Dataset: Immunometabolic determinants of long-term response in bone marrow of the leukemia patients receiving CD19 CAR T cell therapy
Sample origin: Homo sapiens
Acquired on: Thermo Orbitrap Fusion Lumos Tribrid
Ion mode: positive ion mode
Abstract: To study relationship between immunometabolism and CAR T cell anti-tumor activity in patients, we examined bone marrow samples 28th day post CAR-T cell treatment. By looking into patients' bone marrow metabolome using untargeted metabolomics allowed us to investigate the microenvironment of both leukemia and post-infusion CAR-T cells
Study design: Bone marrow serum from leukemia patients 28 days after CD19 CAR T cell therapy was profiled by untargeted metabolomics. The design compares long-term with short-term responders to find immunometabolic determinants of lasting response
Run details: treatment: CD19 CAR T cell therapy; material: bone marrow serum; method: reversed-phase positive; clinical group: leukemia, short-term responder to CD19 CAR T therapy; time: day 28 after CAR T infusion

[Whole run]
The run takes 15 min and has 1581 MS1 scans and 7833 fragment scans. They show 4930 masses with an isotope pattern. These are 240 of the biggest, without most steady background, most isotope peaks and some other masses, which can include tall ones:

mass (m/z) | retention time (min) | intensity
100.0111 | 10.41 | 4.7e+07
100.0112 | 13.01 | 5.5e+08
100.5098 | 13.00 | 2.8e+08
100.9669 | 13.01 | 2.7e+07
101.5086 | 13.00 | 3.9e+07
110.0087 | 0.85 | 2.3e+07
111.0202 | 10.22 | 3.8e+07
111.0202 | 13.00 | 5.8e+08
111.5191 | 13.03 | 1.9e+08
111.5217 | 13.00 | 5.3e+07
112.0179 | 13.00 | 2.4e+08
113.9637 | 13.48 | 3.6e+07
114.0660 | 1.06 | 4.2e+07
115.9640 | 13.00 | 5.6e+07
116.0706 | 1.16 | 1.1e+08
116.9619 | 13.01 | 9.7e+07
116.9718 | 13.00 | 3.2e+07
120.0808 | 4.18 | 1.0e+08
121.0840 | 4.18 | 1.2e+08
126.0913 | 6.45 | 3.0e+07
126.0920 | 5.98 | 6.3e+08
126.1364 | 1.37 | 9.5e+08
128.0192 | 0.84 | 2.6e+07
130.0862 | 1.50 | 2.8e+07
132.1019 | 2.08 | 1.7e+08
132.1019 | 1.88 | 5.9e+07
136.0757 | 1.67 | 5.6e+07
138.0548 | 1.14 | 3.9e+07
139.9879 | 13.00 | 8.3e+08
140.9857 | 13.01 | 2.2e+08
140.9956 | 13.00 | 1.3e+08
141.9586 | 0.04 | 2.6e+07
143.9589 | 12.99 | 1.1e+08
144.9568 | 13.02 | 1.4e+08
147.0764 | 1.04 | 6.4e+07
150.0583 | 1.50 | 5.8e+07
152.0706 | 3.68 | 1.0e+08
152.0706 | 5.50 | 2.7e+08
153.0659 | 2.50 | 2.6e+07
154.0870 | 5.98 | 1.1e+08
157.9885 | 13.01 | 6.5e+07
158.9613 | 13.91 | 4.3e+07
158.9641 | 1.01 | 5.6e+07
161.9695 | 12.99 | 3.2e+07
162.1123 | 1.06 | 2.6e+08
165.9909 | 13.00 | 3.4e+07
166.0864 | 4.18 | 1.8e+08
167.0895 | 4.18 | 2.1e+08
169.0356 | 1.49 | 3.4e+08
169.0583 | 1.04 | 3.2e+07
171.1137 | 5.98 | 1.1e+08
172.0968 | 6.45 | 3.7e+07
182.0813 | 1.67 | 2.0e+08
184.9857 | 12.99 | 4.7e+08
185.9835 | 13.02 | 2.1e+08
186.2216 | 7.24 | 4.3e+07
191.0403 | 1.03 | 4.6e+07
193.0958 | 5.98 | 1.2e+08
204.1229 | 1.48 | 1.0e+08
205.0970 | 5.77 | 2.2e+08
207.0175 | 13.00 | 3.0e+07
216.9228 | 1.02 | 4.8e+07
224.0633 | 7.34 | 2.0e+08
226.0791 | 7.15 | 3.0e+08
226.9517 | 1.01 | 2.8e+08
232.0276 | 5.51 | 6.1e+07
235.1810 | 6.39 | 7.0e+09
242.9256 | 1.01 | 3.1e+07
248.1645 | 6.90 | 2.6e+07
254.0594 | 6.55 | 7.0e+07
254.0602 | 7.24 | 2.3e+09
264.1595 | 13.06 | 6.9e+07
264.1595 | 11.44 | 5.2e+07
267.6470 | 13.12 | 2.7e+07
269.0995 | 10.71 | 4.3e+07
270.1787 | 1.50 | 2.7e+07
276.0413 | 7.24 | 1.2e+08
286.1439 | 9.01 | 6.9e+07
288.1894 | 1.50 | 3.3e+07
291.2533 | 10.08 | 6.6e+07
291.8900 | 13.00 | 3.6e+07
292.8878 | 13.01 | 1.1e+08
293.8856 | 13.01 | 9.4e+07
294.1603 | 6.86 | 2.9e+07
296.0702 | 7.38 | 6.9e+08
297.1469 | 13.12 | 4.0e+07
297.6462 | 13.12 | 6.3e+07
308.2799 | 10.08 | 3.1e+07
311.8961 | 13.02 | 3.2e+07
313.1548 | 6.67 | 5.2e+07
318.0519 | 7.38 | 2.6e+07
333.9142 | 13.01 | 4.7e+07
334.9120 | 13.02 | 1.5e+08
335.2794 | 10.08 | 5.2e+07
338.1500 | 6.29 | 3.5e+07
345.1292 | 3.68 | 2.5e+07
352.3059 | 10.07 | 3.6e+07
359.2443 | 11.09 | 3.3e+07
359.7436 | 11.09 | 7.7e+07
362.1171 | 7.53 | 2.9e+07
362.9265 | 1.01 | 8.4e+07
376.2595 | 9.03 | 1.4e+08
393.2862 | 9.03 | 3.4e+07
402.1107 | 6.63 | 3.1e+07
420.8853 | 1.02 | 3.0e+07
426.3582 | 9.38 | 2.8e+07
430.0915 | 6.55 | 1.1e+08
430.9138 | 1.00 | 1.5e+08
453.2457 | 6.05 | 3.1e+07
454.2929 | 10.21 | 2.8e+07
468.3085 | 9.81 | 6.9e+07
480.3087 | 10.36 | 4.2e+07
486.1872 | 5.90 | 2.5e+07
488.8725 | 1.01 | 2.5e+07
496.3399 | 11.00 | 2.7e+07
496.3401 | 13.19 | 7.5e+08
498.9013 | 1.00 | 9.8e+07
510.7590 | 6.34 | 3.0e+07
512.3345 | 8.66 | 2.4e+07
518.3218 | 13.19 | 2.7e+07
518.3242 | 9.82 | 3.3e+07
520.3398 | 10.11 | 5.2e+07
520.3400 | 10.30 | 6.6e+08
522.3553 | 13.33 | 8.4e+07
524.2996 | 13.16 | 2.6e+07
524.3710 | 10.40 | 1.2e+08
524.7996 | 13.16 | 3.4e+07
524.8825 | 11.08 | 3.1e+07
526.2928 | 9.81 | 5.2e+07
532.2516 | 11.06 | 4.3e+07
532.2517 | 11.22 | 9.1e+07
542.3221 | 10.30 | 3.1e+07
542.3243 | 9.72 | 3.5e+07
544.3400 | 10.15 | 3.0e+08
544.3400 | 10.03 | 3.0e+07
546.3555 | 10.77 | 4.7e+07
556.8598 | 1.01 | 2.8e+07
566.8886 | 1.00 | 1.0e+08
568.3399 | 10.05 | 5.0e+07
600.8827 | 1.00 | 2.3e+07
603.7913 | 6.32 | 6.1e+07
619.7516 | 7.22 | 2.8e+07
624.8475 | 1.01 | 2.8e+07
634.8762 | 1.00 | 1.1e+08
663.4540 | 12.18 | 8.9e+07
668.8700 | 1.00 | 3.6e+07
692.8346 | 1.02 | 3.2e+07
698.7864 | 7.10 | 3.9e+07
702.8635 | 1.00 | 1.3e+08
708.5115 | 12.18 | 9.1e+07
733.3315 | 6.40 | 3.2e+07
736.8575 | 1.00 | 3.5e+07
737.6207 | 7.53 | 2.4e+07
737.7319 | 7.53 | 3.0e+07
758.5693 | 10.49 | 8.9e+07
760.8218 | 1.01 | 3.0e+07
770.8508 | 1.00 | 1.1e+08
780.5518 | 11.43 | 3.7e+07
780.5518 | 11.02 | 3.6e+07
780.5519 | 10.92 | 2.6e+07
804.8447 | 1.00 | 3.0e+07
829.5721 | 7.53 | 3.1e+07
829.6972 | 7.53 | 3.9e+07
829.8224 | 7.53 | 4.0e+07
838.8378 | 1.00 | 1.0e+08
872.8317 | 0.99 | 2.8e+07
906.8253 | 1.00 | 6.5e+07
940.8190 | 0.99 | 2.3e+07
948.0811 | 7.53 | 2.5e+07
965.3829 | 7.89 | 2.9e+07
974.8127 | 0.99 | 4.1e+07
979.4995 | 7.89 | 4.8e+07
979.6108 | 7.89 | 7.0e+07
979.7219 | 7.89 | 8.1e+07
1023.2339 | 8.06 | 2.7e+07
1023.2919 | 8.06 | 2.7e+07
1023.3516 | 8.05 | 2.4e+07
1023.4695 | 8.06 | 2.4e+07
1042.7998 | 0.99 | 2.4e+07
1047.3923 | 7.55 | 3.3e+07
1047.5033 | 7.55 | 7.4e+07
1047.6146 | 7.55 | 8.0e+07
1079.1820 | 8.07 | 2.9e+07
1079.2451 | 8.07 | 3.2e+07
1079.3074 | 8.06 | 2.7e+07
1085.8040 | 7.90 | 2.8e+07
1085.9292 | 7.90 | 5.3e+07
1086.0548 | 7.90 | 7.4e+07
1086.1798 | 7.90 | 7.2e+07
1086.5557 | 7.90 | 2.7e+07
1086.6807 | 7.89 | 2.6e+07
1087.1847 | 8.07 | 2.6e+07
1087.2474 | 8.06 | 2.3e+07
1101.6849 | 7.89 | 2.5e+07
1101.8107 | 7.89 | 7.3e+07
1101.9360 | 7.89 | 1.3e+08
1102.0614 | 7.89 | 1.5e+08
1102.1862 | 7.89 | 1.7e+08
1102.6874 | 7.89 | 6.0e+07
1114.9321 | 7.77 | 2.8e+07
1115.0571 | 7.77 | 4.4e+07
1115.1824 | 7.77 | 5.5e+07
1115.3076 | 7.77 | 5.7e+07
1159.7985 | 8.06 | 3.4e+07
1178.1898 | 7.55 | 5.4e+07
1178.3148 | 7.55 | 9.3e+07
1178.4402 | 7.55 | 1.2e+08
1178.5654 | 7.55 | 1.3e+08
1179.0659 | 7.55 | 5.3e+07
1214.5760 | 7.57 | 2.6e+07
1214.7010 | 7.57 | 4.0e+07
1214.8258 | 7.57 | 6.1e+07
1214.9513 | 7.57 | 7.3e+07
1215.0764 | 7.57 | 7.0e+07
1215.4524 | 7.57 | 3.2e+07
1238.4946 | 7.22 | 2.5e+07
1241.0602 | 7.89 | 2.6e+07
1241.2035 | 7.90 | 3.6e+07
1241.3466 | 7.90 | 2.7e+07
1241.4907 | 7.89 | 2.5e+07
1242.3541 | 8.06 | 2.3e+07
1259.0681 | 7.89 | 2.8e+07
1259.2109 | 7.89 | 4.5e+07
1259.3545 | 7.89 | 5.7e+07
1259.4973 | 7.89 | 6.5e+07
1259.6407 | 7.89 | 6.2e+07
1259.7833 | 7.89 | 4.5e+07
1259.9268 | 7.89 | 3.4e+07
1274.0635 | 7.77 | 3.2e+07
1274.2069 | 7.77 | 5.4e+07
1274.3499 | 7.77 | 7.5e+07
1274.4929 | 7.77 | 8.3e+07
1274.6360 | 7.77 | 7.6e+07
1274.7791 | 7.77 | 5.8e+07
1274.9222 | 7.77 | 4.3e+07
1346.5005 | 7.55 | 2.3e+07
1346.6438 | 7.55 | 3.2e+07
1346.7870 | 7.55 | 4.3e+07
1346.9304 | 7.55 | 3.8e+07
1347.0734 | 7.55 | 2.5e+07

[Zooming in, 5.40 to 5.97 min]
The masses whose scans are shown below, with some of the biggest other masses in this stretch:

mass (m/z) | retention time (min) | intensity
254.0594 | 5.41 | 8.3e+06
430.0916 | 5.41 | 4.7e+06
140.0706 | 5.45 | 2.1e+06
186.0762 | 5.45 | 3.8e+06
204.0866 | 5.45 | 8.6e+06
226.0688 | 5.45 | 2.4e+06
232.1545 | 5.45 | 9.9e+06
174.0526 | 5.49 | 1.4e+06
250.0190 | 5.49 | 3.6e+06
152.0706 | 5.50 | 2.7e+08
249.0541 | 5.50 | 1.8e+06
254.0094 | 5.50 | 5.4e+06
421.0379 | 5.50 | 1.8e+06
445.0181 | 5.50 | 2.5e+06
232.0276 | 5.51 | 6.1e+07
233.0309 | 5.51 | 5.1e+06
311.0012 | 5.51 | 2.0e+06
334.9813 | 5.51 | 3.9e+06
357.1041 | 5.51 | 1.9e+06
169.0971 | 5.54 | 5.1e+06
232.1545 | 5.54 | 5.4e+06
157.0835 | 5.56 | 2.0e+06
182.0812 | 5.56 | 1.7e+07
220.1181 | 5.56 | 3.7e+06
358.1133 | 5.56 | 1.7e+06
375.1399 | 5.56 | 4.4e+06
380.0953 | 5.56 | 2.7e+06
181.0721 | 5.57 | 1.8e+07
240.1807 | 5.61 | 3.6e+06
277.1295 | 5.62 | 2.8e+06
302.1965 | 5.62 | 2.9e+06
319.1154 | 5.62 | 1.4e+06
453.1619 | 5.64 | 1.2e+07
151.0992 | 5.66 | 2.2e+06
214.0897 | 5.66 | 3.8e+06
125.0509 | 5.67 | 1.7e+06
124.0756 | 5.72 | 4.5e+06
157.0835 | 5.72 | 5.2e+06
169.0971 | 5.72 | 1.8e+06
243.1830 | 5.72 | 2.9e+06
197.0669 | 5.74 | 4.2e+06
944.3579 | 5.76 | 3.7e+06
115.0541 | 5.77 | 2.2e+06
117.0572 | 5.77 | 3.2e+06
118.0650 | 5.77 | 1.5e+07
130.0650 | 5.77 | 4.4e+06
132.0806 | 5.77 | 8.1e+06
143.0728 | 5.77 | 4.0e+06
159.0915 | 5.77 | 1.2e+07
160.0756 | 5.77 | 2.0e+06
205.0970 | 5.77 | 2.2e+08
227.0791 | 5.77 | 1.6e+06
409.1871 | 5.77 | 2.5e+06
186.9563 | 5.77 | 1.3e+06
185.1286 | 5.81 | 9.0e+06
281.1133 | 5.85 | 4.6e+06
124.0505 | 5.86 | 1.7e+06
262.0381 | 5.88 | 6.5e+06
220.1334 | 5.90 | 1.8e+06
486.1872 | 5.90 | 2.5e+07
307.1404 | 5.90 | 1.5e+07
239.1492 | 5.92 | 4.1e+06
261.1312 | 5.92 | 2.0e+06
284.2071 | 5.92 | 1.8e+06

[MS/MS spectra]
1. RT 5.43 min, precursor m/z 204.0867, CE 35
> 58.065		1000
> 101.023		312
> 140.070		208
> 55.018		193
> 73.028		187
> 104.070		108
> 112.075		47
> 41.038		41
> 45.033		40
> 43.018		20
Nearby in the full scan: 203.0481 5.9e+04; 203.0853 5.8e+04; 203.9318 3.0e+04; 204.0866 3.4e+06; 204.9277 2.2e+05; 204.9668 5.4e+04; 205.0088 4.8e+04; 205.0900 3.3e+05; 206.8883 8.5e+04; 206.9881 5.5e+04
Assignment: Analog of 2-(3-carboxypropanoylamino)-3-methylpentanoic acid (CCC(C)C(NC(=O)CCC(=O)O)C(=O)O); mass difference -28.0313, -C2H4. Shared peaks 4, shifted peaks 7. Formula C8H13NO5, [M+H]+. The scaffold is a hypothesis.
Assigned peaks: 140.070: C7H10NO2+ (loss of CH2O2 + H2O); 104.070: C4H10NO2+ (loss of C4H4O3); 101.023: C4H5O3+ (loss of C4H9NO2); 73.028: C3H5O2+ (loss of C5H9NO3); 58.065: C3H8N+ (loss of C5H6O5); 55.018: C3H3O+ (loss of C5H11NO4); 45.033: C2H5O+ (loss of C6H9NO4); 41.038: C3H5+ (loss of C5H9NO5)

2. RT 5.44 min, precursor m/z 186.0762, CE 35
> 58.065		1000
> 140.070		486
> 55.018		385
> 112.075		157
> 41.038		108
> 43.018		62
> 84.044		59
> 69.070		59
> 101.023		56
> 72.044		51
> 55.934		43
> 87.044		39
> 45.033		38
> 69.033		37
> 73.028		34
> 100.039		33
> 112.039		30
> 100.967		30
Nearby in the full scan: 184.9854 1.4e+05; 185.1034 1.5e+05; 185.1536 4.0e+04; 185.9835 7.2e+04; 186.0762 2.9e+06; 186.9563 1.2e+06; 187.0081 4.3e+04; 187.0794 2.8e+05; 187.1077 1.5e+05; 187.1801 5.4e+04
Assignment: Appears at about the same time as scan 1, and the two masses fit one molecule, C8H13NO5, as [M+H]+ there and [M+H-H2O]+ here. That would make the ion C8H12NO4+.
Assigned peaks: 140.070: C7H10NO2+ (loss of CH2O2); 112.075: C6H10NO+ (loss of C2H2O3); 101.023: C4H5O3+ (loss of C4H7NO); 84.044: C4H6NO+ (loss of C4H6O3); 72.044: C3H6NO+ (loss of C5H6O3); 69.070: C5H9+ (loss of C3H3NO4); 58.065: C3H8N+ (loss of C5H4O4); 55.018: C3H3O+ (loss of C5H9NO3); 43.018: C2H3O+ (loss of C6H9NO3); 41.038: C3H5+ (loss of C5H7NO4)

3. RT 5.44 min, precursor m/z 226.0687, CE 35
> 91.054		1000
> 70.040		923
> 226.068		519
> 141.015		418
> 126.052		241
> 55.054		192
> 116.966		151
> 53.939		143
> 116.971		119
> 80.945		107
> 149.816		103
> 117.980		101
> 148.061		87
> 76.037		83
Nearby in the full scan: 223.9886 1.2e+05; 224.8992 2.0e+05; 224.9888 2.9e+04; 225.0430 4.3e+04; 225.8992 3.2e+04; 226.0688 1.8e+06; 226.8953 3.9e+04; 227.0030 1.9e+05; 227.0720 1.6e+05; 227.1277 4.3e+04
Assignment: Comes out with scan 1, and together they fit one molecule, C8H13NO5, as [M+H]+ there and [M+Na]+ here. The ion is then C8H13NNaO5+.
Assigned peaks: 226.068: C8H13NNaO5+ precursor; 141.015: C4H6NaO4+ (loss of C4H7NO); 126.052: C4H9NNaO2+ (loss of C4H4O3); 91.054: C7H7+; 55.054: C4H7+ (loss of C4H6NNaO5)

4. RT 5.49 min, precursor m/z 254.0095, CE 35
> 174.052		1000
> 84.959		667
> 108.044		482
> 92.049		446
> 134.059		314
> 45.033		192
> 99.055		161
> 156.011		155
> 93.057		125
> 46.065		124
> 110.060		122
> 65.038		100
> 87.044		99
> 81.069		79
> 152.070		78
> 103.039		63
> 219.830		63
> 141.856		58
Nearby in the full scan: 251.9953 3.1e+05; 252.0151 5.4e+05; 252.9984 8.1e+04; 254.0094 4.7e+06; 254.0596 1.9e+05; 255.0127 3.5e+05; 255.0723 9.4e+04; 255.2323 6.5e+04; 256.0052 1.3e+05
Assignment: Tentatively Paracetamol sulfate, CC(=O)Nc1ccc(OS(=O)(=O)O)cc1 (C8H9NO5S, [M+Na]+). (p = 0.60).
Assigned peaks: 174.052: C8H9NNaO2+ (loss of SO3); 156.011: C6H6NO2S+ (loss of C2H3NaO3); 134.059: C8H8NO+ (loss of HNaO4S); 110.060: C6H8NO+ (loss of C2HNaO4S); 108.044: C6H6NO+ (loss of C2H3NaO4S); 103.039: C4H7O3+ (loss of C4H2NNaO2S); 93.057: C6H7N+•; 92.049: C6H6N+ (loss of C2H3NaO5S); 87.044: C4H7O2+ (loss of C4H2NNaO3S); 81.069: C6H9+ (loss of C2NNaO5S); 65.038: C5H5+ (loss of C3H4NNaO5S); 45.033: C2H5O+
Ranked candidates for C8H9NO5S [M+Na]+: 0.60 Paracetamol sulfate, CC(=O)Nc1ccc(OS(=O)(=O)O)cc1; 0.40 none of these

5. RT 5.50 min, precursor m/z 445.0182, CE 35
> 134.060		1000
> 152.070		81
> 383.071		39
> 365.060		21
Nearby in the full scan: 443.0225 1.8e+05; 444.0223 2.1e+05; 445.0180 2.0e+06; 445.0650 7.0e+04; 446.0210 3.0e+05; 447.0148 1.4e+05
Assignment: Tentative formulas, best first: C15H13N2O12S+, score 0.42. By mass alone: 152.070 C8H10NO2+.

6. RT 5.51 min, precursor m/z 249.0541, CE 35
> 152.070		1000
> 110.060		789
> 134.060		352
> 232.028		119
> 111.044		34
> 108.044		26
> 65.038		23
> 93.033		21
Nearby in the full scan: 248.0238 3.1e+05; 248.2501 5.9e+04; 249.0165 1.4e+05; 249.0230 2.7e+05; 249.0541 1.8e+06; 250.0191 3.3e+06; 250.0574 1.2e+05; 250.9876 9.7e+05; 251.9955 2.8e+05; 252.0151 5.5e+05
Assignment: Comes out with scan 4, and the two masses fit one molecule, C8H9NO5S, as [M+Na]+ there and [M+NH4]+ here. [M+NH4]+ of C8H9NO5S; probably Paracetamol sulfate, CC(=O)Nc1ccc(OS(=O)(=O)O)cc1 or a near isomer. (p = 0.89). Likely class: Organic sulfuric acids and derivatives.
Assigned peaks: 232.028: C8H10NO5S+ (loss of NH3); 152.070: C8H10NO2+ (loss of H3NO3S); 134.060: C8H8NO+; 110.060: C6H8NO+ (loss of C2H5NO4S)
Ranked candidates for C8H9NO5S [M+NH4]+: 0.45 Paracetamol sulfate, CC(=O)Nc1ccc(OS(=O)(=O)O)cc1; 0.55 none of these

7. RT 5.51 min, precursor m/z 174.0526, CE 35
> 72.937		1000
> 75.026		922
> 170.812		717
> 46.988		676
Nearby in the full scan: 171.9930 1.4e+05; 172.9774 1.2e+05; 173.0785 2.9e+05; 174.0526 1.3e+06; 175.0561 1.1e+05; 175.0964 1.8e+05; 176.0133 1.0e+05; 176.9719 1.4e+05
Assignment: Comes out with scan 4, which has this ion among its fragments, so it may be a piece broken off in the ion source. Without that clue: Ion formula C8H9NNaO2+; adduct and structure open. This ion alone may not settle the call. Much of the strong signal is not assigned to this ion.

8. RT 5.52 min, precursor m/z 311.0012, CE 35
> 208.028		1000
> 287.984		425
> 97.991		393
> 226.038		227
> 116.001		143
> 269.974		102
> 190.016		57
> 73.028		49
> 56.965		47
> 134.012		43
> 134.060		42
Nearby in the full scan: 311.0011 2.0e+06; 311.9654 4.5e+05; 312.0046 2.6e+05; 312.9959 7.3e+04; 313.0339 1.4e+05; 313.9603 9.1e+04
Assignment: Probably not a sample metabolite as such: calcium adduct ion, CaC10H11N2O5S+. (p = 0.59)

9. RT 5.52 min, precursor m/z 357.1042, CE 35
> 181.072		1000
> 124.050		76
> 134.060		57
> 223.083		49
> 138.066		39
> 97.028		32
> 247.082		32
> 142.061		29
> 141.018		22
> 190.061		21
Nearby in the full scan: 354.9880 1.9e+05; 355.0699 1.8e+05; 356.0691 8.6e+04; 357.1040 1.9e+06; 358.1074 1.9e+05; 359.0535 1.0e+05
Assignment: C13H17N4O8+ fits the precursor's mass; [M+H]+ of C13H16N4O8. Structure not assigned.
Assigned peaks: 223.083: C9H11N4O3+ (loss of C4H6O5); 181.072: C7H9N4O2+ (loss of C6H8O6); 134.060: C8H8NO+; 124.050: C5H6N3O+

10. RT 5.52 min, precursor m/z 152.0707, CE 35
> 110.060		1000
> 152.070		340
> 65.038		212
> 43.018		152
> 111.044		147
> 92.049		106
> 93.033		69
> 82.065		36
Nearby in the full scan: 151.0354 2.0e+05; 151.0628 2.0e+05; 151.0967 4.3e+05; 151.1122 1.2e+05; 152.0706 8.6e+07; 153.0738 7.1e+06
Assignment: Putatively Acetaminophen (C8H9NO2, [M+H]+): CC(=O)Nc1ccc(O)cc1 Ambiguous: 3-Acetamidophenol (CC(=O)Nc1cccc(O)c1) fits too. Class: Benzenoids / Phenols.
Assigned peaks: 152.070: C8H10NO2+ precursor; 111.044: C6H7O2+ (loss of C2H3N); 110.060: C6H8NO+ (loss of C2H2O); 93.033: C6H5O+ (loss of C2H5NO); 92.049: C6H6N+ (loss of C2H4O2); 82.065: C5H8N+ (loss of C3H2O2); 65.038: C5H5+ (loss of C3H5NO2); 43.018: C2H3O+ (loss of C6H7NO)

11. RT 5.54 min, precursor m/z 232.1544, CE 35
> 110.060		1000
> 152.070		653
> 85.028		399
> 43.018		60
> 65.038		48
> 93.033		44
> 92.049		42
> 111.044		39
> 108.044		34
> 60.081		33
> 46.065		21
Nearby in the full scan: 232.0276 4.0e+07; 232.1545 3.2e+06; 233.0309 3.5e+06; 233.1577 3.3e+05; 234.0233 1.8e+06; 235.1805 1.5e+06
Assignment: Ion formula C11H22NO4+; adduct and structure open. (p = 0.98).
Assigned peaks: 152.070: C8H10NO2+; 110.060: C6H8NO+; 93.033: C6H5O+; 92.049: C6H6N+; 85.028: C4H5O2+ (loss of C7H17NO2); 65.038: C5H5+; 43.018: C2H3O+ (loss of C9H19NO3)

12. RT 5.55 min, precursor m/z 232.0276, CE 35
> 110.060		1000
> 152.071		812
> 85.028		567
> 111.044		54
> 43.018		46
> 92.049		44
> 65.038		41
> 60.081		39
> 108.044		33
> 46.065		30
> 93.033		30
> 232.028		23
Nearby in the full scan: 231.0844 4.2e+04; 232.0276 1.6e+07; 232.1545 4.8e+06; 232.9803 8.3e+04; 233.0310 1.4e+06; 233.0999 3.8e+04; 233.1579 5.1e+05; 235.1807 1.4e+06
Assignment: Appears at about the same time as scan 6, and the two masses fit one molecule, C8H9NO5S, as [M+NH4]+ there and [M+H]+ here. C8H9NO5S, seen as [M+H]+. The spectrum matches Paracetamol sulfate, CC(=O)Nc1ccc(OS(=O)(=O)O)cc1 (MSI level 2). Compound class: Organic acids and derivatives > Organic sulfuric acids and derivatives.
Assigned peaks: 232.028: C8H10NO5S+ precursor; 152.071: C8H10NO2+ (loss of SO3); 111.044: C6H7O2+ (loss of C2H3NO3S); 110.060: C6H8NO+ (loss of C2H2O4S); 108.044: C6H6NO+ (loss of C2H4O4S); 93.033: C6H5O+ (loss of C2H5NO4S); 92.049: C6H6N+ (loss of C2H4O5S); 65.038: C5H5+ (loss of C3H5NO5S)

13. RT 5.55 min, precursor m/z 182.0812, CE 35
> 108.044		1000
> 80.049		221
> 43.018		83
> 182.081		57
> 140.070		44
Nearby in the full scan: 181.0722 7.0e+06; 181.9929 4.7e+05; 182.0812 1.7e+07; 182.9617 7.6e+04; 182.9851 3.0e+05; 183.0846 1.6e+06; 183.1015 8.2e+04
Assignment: Best ion formula, uncertain: C9H12NO3+. The call may need more than this one scan. (p = 0.67).
Assigned peaks: 182.081: C9H12NO3+ precursor; 140.070: C7H10NO2+ (loss of C2H2O); 108.044: C6H6NO+ (loss of C3H6O2); 80.049: C5H6N+ (loss of C4H6O3); 43.018: C2H3O+ (loss of C7H9NO2)

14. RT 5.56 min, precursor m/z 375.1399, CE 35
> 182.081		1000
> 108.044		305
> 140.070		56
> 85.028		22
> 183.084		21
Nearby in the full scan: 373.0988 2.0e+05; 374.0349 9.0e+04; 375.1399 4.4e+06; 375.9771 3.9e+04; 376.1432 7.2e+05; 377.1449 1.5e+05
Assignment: Ion formula C15H23N2O9+; adduct and structure open. (p = 1.00). Likely class: Organooxygen compounds.
Assigned peaks: 182.081: C9H12NO3+ (loss of C6H11NO6); 140.070: C7H10NO2+; 108.044: C6H6NO+

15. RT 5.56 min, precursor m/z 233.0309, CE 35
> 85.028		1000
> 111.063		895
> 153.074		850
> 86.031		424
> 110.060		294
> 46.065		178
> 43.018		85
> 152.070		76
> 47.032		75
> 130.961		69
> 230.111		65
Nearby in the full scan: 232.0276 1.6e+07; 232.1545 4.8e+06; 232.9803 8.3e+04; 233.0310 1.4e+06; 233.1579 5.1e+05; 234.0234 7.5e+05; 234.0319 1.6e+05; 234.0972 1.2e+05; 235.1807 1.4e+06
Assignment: Ion formula C8H10NO5S+; adduct and structure open. The selected precursor is its M+1 isotope peak.

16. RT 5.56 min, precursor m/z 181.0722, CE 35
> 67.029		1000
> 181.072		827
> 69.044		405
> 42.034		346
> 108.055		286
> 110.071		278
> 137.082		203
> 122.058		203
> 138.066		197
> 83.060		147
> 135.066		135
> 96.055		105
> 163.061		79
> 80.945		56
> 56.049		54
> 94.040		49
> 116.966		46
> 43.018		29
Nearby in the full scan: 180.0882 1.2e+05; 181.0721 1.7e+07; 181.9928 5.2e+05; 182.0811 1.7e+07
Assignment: C7H8N4O2, seen as [M+H]+. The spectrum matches Theobromine, Cn1cnc2c1c(=O)[nH]c(=O)n2C (MSI level 2). Compound class: Imidazopyrimidines.
Assigned peaks: 181.072: C7H9N4O2+ precursor; 163.061: C7H7N4O+ (loss of H2O); 138.066: C6H8N3O+ (loss of HNCO); 137.082: C6H9N4+ (loss of CO2); 135.066: C6H7N4+ (loss of CH2O2); 122.058: C5H6N4+•; 110.071: C5H8N3+ (loss of C2HNO2); 108.055: C5H6N3+ (loss of C2H3NO2); 96.055: C4H6N3+ (loss of C3H3NO2); 94.040: C4H4N3+ (loss of C3H5NO2); 83.060: C4H7N2+ (loss of C3H2N2O2); 69.044: C3H5N2+ (loss of C4H4N2O2); 67.029: C3H3N2+ (loss of C4H6N2O2); 56.049: C3H6N+ (loss of C4H3N3O2); 42.034: C2H4N+ (loss of C5H5N3O2)

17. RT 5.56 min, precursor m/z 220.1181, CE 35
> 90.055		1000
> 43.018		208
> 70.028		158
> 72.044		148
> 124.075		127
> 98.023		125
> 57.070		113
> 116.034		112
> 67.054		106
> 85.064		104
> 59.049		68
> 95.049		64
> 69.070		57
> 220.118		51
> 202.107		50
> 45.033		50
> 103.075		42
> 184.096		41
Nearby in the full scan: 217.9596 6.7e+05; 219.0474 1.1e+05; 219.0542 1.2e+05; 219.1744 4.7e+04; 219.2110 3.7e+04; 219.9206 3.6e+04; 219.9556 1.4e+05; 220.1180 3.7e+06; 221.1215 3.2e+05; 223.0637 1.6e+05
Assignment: [M+H]+, C9H17NO5, C(CC(=O)O)NC(=O)C(O)C(C)(C)CO, pantothenic acid [level 2]. Class: Organooxygen compounds.
Assigned peaks: 220.118: C9H18NO5+ precursor; 202.107: C9H16NO4+ (loss of H2O); 184.096: C9H14NO3+ (loss of 2 H2O); 124.075: C7H10NO+; 116.034: C4H6NO3+ (loss of C5H12O2); 103.075: C5H11O2+ (loss of C4H7NO3); 98.023: C4H4NO2+; 95.049: C6H7O+; 90.055: C3H8NO2+ (loss of C6H10O3); 85.064: C5H9O+ (loss of C4H9NO4); 72.044: C3H6NO+ (loss of C6H12O4); 70.028: C3H4NO+ (loss of C6H14O4); 69.070: C5H9+ (loss of C4H9NO5); 67.054: C5H7+ (loss of C4H11NO5); 59.049: C3H7O+ (loss of C6H11NO4); 57.070: C4H9+ (loss of C5H9NO5); 45.033: C2H5O+ (loss of C7H13NO4); 43.018: C2H3O+ (loss of C7H15NO4)

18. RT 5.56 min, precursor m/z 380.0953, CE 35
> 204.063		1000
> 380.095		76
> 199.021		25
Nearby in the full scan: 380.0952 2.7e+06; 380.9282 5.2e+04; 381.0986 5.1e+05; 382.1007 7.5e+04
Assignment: Appears at about the same time as scan 14, and the two masses fit one molecule, C15H19NO9, as [M+NH4]+ there and [M+Na]+ here. So this ion is probably C15H19NNaO9+.
Assigned peaks: 380.095: C15H19NNaO9+ precursor; 204.063: C9H11NNaO3+ (loss of C6H8O6)

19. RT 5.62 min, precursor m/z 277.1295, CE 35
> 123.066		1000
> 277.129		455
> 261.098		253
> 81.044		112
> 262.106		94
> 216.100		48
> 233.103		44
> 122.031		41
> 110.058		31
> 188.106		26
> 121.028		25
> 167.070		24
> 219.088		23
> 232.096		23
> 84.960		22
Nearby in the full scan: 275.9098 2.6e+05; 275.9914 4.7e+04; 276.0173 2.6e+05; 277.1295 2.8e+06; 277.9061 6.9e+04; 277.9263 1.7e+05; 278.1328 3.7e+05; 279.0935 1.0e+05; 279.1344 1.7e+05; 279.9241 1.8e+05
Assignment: Formula C13H16N4O3, ion [M+H]+. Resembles 4-Desmethyltrimethoprim (COc1cc(Cc2cnc(N)nc2N)cc(OC)c1O) but not peak for peak; possibly an isomer. The spectrum does not separate it from 3-Desmethyltrimethoprim (COc1cc(Cc2cnc(N)nc2N)cc(O)c1OC).
Assigned peaks: 277.129: C13H17N4O3+ precursor; 261.098: C12H13N4O3+ (loss of CH4); 233.103: C11H13N4O2+ (loss of C2H4O); 219.088: C10H11N4O2+ (loss of C3H6O); 188.106: C12H14NO+ (loss of CH3N3O2); 167.070: C9H11O3+ (loss of C4H6N4); 123.066: C5H7N4+ (loss of C8H10O3); 81.044: C4H5N2+ (loss of C9H12N2O3)

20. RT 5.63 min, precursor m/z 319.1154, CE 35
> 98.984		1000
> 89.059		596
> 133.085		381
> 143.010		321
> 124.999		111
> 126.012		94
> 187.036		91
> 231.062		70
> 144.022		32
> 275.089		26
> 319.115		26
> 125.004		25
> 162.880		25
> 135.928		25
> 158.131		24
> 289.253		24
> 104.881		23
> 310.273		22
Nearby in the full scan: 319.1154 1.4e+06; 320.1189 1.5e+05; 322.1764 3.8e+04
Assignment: Likely formula C10H23O9P ([M+H]+, ion C10H24O9P+). (p = 0.90). Likely class: Organic phosphoric acids and derivatives.
Assigned peaks: 319.115: C10H24O9P+ precursor; 231.062: C6H16O7P+ (loss of C4H8O2); 187.036: C4H12O6P+ (loss of C6H12O3); 143.010: C2H8O5P+ (loss of C8H16O4); 133.085: C6H13O3+ (loss of C4H11O6P); 124.999: C2H6O4P+ (loss of C8H18O5); 98.984: H4O4P+; 89.059: C4H9O2+
Ranked candidates for C10H23O9P [M+H]+: 0.11 O=P(OCCO)(OCCO)OCCOCCOCCO (in silico); 0.05 O=P(O)(OCCOCCO)OCCOCCOCCO (in silico); 0.03 O=P(OCCO)(OCCOCCO)OCCOCCO (in silico); 0.03 O=P(O)(O)OCCOCCOCCOCCOCCO (in silico); 0.78 none of these

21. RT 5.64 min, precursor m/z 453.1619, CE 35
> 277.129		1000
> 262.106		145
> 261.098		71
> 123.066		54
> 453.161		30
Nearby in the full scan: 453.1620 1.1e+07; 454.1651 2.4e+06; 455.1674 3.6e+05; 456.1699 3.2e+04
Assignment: Likely formula C19H24N4O9 ([M+H]+, ion C19H25N4O9+). (p = 0.91). Likely class: Organooxygen compounds.
Assigned peaks: 453.161: C19H25N4O9+ precursor; 277.129: C13H17N4O3+ (loss of C6H8O6); 262.106: C14H16NO4+ (loss of C5H9N3O5); 261.098: C12H13N4O3+ (loss of C7H12O6); 123.066: C5H7N4+

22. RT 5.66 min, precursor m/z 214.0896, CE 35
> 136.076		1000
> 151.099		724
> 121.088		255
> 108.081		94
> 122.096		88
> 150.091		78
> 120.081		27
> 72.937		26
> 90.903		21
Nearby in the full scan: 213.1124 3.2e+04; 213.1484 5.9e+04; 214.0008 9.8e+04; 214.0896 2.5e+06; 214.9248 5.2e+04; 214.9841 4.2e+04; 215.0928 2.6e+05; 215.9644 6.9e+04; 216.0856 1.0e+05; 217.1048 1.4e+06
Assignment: Likely formula C10H15NO2S ([M+H]+, ion C10H16NO2S+). (p = 0.97). Likely class: Pyridines and derivatives.
Assigned peaks: 151.099: C9H13NO+•; 150.091: C9H12NO+ (loss of CH4OS); 136.076: C8H10NO+ (loss of C2H6OS); 122.096: C8H12N+ (loss of C2H4O2S); 121.088: C8H11N+•; 108.081: C7H10N+ (loss of C3H6O2S)
Ranked candidates for C10H15NO2S [M+H]+: 0.27 4-methoxy-3,5-dimethyl-2-(methylsulfinylmethyl)pyridine, COc1c(C)cnc(CS(C)=O)c1C; 0.73 none of these

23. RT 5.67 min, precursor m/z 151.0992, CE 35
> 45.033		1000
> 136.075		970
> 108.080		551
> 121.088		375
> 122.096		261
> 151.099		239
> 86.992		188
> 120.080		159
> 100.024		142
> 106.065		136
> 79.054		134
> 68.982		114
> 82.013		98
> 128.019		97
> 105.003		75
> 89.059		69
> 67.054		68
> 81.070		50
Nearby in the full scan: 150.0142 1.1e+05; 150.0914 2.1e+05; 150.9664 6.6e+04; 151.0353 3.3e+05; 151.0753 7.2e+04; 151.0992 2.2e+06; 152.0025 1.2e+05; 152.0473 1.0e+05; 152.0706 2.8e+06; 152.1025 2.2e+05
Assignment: Comes out with scan 22, which has this ion among its fragments, so it may be a piece broken off in the ion source. From this scan alone: Neutral losses: CH2O to 121.088. By mass alone: 136.075 C8H10NO+, 122.096 C8H12N+, 120.080 C8H10N+, 108.080 C7H10N+, 106.065 C7H8N+, 81.070 C6H9+, 79.054 C6H7+. Commonly read as 136.075 (tyrosine immonium), 120.080 (phenylalanine immonium), though other structures fit.

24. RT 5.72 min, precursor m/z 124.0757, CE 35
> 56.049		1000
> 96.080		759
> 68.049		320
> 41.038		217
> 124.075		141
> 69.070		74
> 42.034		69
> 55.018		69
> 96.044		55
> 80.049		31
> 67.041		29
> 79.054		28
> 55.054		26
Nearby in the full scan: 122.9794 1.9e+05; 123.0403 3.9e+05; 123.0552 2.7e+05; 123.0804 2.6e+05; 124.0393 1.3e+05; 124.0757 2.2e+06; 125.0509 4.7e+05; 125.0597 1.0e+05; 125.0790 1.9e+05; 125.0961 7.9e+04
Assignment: Ion formula C7H10NO+; adduct and structure open. (p = 0.96).
Assigned peaks: 124.075: C7H10NO+ precursor; 96.080: C6H10N+ (loss of CO); 96.044: C5H6NO+ (loss of C2H4); 69.070: C5H9+ (loss of C2HNO); 68.049: C4H6N+ (loss of C3H4O); 56.049: C3H6N+ (loss of C4H4O); 55.018: C3H3O+ (loss of C4H7N); 42.034: C2H4N+ (loss of C5H6O); 41.038: C3H5+ (loss of C4H5NO)

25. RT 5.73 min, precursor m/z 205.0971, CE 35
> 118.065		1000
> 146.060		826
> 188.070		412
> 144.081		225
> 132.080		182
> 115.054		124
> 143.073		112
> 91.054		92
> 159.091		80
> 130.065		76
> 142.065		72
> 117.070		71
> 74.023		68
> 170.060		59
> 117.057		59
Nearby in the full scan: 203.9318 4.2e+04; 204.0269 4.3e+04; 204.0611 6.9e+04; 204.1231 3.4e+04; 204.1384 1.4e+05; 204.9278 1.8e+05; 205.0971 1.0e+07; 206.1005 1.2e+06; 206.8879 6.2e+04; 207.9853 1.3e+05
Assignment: Neutral formula C11H12N2O2 ([M+H]+); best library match Tryptophan, SMILES NC(Cc1c[nH]c2ccccc12)C(=O)O. Class: Organoheterocyclic compounds > Indoles and derivatives.
Assigned peaks: 188.070: C11H10NO2+ (loss of NH3); 170.060: C11H8NO+ (loss of H2O + NH3); 159.091: C10H11N2+ tryptophan immonium; 146.060: C9H8NO+ (loss of C2H5NO); 144.081: C10H10N+ (loss of CH3NO2); 143.073: C10H9N+•; 142.065: C10H8N+ (loss of CH5NO2); 132.080: C9H10N+ (loss of C2H3NO2); 130.065: C9H8N+ indolylmethyl (quinolinium); 118.065: C8H8N+ (loss of C3H5NO2); 117.070: C9H9+ (loss of C2H4N2O2); 115.054: C9H7+ (loss of C2H6N2O2); 91.054: C7H7+ (loss of C4H6N2O2); 74.023: C2H4NO2+ (loss of C9H9N)

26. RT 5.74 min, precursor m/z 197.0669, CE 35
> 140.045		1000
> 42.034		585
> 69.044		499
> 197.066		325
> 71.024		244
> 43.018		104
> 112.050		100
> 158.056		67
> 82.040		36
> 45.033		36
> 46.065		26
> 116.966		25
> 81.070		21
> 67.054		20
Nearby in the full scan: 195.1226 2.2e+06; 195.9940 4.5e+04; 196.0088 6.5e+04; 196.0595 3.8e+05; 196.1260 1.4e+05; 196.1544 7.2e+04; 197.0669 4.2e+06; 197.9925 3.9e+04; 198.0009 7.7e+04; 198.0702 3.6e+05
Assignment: Likely formula C7H8N4O3 ([M+H]+, ion C7H9N4O3+). (p = 0.96). Likely class: Imidazopyrimidines.
Assigned peaks: 197.066: C7H9N4O3+ precursor; 158.056: C5H8N3O3+ (loss of C2HN); 140.045: C5H6N3O2+ (loss of C2H3NO); 112.050: C4H6N3O+ (loss of C3H3NO2); 71.024: C2H3N2O+ (loss of C5H6N2O2); 69.044: C3H5N2+ (loss of C4H4N2O3); 43.018: C2H3O+ (loss of C5H6N4O2); 42.034: C2H4N+ (loss of C5H5N3O3)
Ranked candidates for C7H8N4O3 [M+H]+: 0.12 1,7-dimethyluric acid, Cn1c(=O)[nH]c2[nH]c(=O)n(C)c2c1=O; 0.88 none of these

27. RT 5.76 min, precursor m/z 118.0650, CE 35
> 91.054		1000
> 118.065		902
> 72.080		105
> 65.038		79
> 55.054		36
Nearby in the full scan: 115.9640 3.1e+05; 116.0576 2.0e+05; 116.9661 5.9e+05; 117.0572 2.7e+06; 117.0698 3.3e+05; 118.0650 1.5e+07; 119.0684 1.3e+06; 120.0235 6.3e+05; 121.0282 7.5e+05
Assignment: Elutes with scan 25, whose fragments include this mass, so it may be a piece formed before the scan. From this scan alone: Ion formula C8H8N+; adduct and structure open. (p = 1.00).
Assigned peaks: 118.065: C8H8N+ precursor; 91.054: C7H7+ (loss of HCN); 65.038: C5H5+ (loss of C3H3N)

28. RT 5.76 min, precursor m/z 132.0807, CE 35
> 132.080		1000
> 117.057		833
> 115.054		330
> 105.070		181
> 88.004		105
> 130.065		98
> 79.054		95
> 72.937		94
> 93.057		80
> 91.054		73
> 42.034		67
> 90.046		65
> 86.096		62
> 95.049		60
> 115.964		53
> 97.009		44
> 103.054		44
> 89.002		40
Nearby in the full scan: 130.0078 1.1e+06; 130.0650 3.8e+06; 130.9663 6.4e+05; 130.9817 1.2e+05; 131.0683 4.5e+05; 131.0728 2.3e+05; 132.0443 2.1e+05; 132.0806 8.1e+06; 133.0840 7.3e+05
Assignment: Appears at about the same time as scan 25, which has this ion among its fragments, so it may be a piece formed before the scan. From this scan alone: Ion formula C9H10N+; adduct and structure open. (p = 1.00).
Assigned peaks: 132.080: C9H10N+ precursor; 117.057: C8H7N+•; 115.054: C9H7+ (loss of NH3); 105.070: C8H9+ (loss of HCN); 103.054: C8H7+ (loss of CH3N); 91.054: C7H7+ (loss of C2H3N); 79.054: C6H7+ (loss of C3H3N); 42.034: C2H4N+ (loss of C7H6)

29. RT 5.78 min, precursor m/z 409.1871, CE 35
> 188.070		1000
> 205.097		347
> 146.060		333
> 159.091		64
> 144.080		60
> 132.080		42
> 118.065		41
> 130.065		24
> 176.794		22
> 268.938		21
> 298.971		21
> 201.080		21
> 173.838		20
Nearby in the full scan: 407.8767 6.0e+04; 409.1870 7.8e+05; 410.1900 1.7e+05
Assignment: Comes out with scan 25, and the two masses fit one molecule, C11H12N2O2, as [M+H]+ there and [2M+H]+ here. The ion is then C22H25N4O4+.
Assigned peaks: 205.097: C11H13N2O2+; 188.070: C11H10NO2+; 159.091: C10H11N2+; 146.060: C9H8NO+; 144.080: C10H10N+; 132.080: C9H10N+; 118.065: C8H8N+

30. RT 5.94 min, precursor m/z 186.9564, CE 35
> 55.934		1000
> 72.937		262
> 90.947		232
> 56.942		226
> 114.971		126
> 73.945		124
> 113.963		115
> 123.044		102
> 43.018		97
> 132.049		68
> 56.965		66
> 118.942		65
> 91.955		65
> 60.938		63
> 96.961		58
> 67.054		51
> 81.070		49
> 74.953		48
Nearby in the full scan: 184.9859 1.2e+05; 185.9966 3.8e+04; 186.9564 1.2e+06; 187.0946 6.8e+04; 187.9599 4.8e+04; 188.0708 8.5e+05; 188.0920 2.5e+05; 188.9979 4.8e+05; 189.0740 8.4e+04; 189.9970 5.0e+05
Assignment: Likely inorganic or metal-containing ion. (p = 0.80)

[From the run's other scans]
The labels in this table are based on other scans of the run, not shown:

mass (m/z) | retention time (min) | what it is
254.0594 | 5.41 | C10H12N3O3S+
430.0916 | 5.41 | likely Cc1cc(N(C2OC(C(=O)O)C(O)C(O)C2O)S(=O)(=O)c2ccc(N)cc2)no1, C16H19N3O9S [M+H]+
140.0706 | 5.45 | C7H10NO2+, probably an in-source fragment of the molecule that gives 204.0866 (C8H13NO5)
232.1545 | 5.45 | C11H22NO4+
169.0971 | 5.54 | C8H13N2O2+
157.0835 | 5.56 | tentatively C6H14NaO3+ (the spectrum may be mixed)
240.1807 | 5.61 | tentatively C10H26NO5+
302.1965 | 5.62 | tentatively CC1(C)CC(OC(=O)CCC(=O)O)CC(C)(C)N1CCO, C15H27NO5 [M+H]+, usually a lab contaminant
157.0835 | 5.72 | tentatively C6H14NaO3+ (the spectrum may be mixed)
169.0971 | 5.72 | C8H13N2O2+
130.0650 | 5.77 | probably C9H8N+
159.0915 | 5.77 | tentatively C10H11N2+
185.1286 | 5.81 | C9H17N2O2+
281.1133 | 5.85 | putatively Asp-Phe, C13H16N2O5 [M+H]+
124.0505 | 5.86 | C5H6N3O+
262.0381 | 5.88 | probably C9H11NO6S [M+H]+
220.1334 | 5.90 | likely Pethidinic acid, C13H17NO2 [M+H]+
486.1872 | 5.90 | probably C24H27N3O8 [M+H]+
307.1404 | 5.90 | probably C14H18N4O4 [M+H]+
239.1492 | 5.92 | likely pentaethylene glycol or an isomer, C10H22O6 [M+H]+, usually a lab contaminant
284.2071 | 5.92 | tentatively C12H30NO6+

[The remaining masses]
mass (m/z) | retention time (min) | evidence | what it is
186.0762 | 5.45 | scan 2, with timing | probably [M+H-H2O]+ of the molecule that gives 204.0866 (C8H13NO5)
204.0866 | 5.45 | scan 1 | probably C8H13NO5 [M+H]+
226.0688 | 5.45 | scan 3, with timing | probably [M+Na]+ of the molecule that gives 204.0866 (C8H13NO5)
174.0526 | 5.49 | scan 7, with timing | probably [M+Na]+ of the molecule that gives 152.0706 (putatively Acetaminophen or an isomer)
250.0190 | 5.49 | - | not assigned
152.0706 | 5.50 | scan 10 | putatively Acetaminophen or an isomer, C8H9NO2 [M+H]+
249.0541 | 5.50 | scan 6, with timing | probably [M+NH4]+ of the molecule that gives 232.0276 (putatively Paracetamol sulfate)
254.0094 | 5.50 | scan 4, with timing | probably [M+Na]+ of the molecule that gives 232.0276 (putatively Paracetamol sulfate)
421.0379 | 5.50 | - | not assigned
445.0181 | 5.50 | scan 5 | not assigned
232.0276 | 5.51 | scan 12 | putatively Paracetamol sulfate, C8H9NO5S [M+H]+
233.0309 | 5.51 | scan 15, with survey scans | probably an isotope peak of 232.0276
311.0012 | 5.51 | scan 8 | probably a calcium adduct ion
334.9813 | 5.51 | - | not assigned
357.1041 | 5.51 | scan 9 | probably C13H16N4O8 [M+H]+
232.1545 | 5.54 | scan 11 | C11H22NO4+
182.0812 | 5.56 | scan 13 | tentatively C9H12NO3+
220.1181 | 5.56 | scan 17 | putatively pantothenic acid, C9H17NO5 [M+H]+
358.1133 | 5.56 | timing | probably [M+H]+ of the molecule that gives 380.0953 (C15H19NO9)
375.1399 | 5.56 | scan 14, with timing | probably [M+NH4]+ of the molecule that gives 380.0953 (C15H19NO9)
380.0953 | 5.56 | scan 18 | probably C15H19NO9 [M+Na]+
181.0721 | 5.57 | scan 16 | putatively Theobromine, C7H8N4O2 [M+H]+
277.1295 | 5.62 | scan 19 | tentatively 4-Desmethyltrimethoprim or an isomer, C13H16N4O3 [M+H]+
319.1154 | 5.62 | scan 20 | probably C10H23O9P [M+H]+
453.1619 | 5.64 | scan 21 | probably C19H24N4O9 [M+H]+
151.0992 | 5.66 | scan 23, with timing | probably an in-source fragment of the molecule that gives 214.0897 (C10H15NO2S)
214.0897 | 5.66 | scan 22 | probably C10H15NO2S [M+H]+
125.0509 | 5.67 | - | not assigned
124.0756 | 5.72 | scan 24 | C7H10NO+
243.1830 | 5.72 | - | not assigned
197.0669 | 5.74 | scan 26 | probably C7H8N4O3 [M+H]+
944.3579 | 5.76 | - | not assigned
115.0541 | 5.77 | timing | probably an in-source fragment of the molecule that gives 205.0970 (putatively Tryptophan)
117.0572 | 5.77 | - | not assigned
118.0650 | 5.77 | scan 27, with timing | C8H8N+, probably an in-source fragment of the molecule that gives 205.0970 (putatively Tryptophan)
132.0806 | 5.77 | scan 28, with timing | C9H10N+, probably an in-source fragment of the molecule that gives 205.0970 (putatively Tryptophan)
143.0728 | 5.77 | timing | probably an in-source fragment of the molecule that gives 205.0970 (putatively Tryptophan)
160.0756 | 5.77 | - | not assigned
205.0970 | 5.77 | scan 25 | putatively Tryptophan, C11H12N2O2 [M+H]+
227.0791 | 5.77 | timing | probably [M+Na]+ of the molecule that gives 205.0970 (putatively Tryptophan)
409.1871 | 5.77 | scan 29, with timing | probably [2M+H]+ of the molecule that gives 205.0970 (putatively Tryptophan)
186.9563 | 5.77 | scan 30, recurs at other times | probably an inorganic or metal-containing ion (perhaps background, or a peak's tail)
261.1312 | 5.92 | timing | probably [M+Na]+ of the molecule that gives 239.1492 (likely pentaethylene glycol or an isomer), usually a lab contaminant

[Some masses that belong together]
- At 5.45 min, 4 masses probably come from one molecule, C8H13NO5: 204.0866 [M+H]+, 226.0688 [M+Na]+, 186.0762 [M+H-H2O]+ and 140.0706 fragment.
- At 5.50 min, 2 masses probably come from one molecule, putatively Acetaminophen or an isomer (C8H9NO2): 152.0706 [M+H]+ and 174.0526 [M+Na]+.
- At 5.51 min, 3 masses probably come from one molecule, putatively Paracetamol sulfate (C8H9NO5S): 232.0276 [M+H]+, 254.0094 [M+Na]+ and 249.0541 [M+NH4]+.
- At 5.56 min, 3 masses probably come from one molecule, C15H19NO9: 380.0953 [M+Na]+, 358.1133 [M+H]+ and 375.1399 [M+NH4]+.
- At 5.66 min, 2 masses probably come from one molecule, C10H15NO2S: 214.0897 [M+H]+ and 151.0992 fragment.
- At 5.77 min, 7 masses probably come from one molecule, putatively Tryptophan (C11H12N2O2): 205.0970 [M+H]+, 227.0791 [M+Na]+, 409.1871 [2M+H]+, 115.0541 fragment, 118.0650 fragment, 132.0806 fragment and 143.0728 fragment.
- At 5.92 min, 2 masses probably come from one molecule, likely pentaethylene glycol or an isomer (C10H22O6), usually a lab contaminant: 239.1492 [M+H]+ and 261.1312 [M+Na]+.